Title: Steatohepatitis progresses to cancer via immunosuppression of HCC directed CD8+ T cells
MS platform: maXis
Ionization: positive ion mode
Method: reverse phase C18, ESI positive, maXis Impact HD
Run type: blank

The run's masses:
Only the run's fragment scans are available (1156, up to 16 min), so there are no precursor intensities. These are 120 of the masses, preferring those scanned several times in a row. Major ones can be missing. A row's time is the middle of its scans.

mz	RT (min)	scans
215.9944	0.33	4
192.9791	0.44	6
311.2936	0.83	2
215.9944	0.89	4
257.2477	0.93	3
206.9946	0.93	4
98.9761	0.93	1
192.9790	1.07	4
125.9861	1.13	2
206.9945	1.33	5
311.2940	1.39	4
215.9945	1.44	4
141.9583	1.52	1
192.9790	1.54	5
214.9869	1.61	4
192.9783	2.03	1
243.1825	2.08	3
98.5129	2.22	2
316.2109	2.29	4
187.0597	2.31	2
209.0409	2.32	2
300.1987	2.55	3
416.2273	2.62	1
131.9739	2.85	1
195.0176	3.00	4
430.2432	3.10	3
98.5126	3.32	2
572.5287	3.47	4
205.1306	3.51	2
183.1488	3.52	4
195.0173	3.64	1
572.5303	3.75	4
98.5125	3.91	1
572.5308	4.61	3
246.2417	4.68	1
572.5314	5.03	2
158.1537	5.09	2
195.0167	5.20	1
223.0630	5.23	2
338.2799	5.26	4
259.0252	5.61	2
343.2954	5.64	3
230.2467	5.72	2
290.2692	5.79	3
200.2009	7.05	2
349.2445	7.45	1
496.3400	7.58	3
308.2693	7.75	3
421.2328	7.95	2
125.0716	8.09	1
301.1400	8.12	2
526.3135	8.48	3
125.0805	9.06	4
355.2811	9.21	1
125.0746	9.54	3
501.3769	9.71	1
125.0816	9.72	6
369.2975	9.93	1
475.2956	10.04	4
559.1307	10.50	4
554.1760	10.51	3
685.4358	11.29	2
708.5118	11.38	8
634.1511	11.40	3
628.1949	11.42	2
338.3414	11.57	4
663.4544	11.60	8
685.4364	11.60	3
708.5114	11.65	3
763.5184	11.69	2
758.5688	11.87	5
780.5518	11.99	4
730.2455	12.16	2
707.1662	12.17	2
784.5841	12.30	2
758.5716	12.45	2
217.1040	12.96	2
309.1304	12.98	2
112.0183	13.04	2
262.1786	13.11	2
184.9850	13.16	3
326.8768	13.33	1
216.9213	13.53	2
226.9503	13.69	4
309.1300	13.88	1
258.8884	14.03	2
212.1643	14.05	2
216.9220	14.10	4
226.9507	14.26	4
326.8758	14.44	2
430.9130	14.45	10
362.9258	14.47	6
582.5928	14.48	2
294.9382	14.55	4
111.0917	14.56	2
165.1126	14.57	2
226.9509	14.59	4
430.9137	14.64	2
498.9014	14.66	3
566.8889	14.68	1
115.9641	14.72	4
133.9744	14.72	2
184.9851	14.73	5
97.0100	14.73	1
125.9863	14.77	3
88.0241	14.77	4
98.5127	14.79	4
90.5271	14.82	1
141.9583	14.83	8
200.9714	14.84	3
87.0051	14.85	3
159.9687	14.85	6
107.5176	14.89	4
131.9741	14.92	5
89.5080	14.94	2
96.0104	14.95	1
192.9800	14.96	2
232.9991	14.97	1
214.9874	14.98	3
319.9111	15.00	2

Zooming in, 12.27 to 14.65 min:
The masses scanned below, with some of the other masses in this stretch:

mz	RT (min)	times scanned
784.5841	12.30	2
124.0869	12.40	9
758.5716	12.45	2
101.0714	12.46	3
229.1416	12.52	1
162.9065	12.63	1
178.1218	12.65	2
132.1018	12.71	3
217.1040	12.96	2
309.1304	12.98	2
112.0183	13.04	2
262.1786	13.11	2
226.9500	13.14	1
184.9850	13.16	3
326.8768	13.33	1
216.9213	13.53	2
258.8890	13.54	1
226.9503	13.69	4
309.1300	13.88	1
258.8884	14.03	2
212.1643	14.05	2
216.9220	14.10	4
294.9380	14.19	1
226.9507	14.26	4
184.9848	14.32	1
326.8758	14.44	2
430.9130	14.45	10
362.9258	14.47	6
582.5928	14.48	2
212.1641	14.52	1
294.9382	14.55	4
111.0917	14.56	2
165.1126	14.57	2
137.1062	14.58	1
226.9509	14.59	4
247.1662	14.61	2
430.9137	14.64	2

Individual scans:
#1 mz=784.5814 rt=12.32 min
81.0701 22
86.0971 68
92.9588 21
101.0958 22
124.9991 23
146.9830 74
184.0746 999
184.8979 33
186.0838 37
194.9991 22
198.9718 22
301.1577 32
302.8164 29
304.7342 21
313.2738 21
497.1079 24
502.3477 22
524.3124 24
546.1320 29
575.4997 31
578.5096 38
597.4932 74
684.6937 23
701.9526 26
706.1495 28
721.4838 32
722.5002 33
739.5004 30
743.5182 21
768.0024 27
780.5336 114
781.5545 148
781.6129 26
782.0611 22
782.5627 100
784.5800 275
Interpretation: Probably PC 36:3, C44H82NO8P, as [M+H]+. Estimated probability 0.74.
Peak assignments: 86.0971: C5H12N+; 146.9830: C4H4O4P+; 784.5800: C44H83NO8P+ (precursor)

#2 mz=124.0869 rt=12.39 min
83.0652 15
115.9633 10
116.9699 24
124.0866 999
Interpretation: Ion formula C6H10N3+; adduct and structure open. A better scan would help confirm this.

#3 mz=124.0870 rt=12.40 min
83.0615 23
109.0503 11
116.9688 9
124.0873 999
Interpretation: Ion formula C6H10N3+; adduct and structure open. A better scan would help confirm this. Estimated probability 0.96.
Peak assignments: 83.0615: C4H7N2+ (C2H3N lost); 124.0873: C6H10N3+ (precursor)

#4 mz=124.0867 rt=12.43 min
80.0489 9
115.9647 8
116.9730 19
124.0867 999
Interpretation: Likely formula C6H9N3 ([M+H]+, ion C6H10N3+).

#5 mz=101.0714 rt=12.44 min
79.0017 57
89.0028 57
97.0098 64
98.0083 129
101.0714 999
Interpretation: Best ion formula, uncertain: C4H9N2O+.

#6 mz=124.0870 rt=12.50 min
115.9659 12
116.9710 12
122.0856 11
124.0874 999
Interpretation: Best ion formula, uncertain: C6H10N3+. A better scan would help confirm this.

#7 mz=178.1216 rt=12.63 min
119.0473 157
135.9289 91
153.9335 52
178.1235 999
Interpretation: Ion formula C11H16NO+; adduct and structure open. A better scan would help confirm this.

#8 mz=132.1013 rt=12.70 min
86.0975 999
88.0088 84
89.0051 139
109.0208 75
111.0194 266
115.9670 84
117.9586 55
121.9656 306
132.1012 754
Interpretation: Tentatively Leucine, CC(C)CC(N)C(=O)O or a related isomer (C6H13NO2, [M+H]+). Estimated probability 0.58. Likely class: Carboxylic acids and derivatives. A better scan would help confirm this.
Peak assignments: 86.0975: C5H12N+ (CH2O2 lost); 132.1012: C6H14NO2+ (precursor)

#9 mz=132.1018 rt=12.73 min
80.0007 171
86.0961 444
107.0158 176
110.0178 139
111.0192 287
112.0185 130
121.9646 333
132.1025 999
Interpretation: Likely formula C6H13NO2 ([M+H]+, ion C6H14NO2+).

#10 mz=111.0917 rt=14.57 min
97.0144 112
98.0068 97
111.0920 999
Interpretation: Ion formula C6H11N2+; adduct and structure open. A better scan would help confirm this.

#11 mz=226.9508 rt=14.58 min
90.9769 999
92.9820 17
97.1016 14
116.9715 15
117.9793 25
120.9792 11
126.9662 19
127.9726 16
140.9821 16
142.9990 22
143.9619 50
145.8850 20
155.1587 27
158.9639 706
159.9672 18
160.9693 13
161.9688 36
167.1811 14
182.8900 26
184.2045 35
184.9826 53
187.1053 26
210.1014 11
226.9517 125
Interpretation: Likely salt cluster ion. A better scan would help confirm this. Estimated probability 0.95.

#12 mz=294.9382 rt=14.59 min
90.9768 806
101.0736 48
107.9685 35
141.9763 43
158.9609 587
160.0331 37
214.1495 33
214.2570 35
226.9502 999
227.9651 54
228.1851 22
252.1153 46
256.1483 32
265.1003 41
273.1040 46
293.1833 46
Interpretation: Likely salt cluster ion. Estimated probability 0.97.

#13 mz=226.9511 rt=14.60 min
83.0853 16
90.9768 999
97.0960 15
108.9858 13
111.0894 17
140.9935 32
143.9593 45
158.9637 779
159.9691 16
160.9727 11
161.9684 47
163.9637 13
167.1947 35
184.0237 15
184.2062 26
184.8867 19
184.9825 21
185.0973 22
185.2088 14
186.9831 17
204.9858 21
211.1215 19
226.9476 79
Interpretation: Likely salt cluster ion. Estimated probability 0.97.

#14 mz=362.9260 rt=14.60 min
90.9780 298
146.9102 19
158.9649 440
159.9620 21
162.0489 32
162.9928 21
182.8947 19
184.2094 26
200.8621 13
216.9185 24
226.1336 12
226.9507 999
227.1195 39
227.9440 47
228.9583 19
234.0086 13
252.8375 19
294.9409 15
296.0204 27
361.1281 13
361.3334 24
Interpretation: Likely salt cluster ion. Estimated probability 0.80.

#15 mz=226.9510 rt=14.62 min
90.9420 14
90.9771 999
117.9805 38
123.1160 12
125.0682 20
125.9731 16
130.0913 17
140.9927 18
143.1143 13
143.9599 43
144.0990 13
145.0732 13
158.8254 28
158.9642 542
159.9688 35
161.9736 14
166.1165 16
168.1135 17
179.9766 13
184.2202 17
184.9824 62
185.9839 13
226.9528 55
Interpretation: Likely salt cluster ion. Estimated probability 0.80.

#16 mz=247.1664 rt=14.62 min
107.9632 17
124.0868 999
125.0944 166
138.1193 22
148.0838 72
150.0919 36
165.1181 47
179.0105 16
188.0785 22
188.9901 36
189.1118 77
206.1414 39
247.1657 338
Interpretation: Ion formula C12H19N6+; adduct and structure open. A better scan would help confirm this. Estimated probability 0.96.
Peak assignments: 124.0868: C6H10N3+ (C6H9N3 lost); 189.1118: C10H13N4+ (C2H6N2 lost); 247.1657: C12H19N6+ (precursor)

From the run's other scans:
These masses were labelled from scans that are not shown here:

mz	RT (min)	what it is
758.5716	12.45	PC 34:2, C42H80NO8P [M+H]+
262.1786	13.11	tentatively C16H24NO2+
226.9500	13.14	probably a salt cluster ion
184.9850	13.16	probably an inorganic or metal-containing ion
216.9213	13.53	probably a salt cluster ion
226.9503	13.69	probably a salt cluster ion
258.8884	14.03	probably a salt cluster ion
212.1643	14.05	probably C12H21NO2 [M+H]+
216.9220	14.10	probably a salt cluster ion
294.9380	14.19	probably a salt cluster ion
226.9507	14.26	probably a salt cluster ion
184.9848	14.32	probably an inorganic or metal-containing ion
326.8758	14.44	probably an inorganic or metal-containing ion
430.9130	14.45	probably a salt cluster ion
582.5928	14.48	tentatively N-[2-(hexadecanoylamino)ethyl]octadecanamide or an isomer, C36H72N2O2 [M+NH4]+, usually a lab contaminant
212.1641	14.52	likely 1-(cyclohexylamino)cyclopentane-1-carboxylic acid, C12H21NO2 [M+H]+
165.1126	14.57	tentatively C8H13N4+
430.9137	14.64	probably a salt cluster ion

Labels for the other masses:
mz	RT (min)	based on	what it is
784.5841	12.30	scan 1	likely PC 36:3, C44H82NO8P [M+H]+
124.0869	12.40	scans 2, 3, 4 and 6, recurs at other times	probably C6H9N3 [M+H]+ (perhaps background, or a peak's tail)
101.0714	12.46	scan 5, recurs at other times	tentatively C4H9N2O+ (perhaps background, or a peak's tail)
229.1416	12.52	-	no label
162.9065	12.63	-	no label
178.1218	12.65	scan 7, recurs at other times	probably C11H16NO+ (perhaps background, or a peak's tail)
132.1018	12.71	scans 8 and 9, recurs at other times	tentatively Leucine or an isomer, C6H13NO2 [M+H]+ (perhaps background, or a peak's tail)
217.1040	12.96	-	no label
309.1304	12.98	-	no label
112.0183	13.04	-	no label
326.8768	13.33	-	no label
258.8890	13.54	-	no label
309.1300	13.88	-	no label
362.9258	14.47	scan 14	probably a salt cluster ion
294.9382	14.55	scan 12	probably a salt cluster ion
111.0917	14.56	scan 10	probably C6H11N2+
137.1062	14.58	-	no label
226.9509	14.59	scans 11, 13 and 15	probably a salt cluster ion
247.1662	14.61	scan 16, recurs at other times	probably C12H19N6+ (perhaps background, or a peak's tail)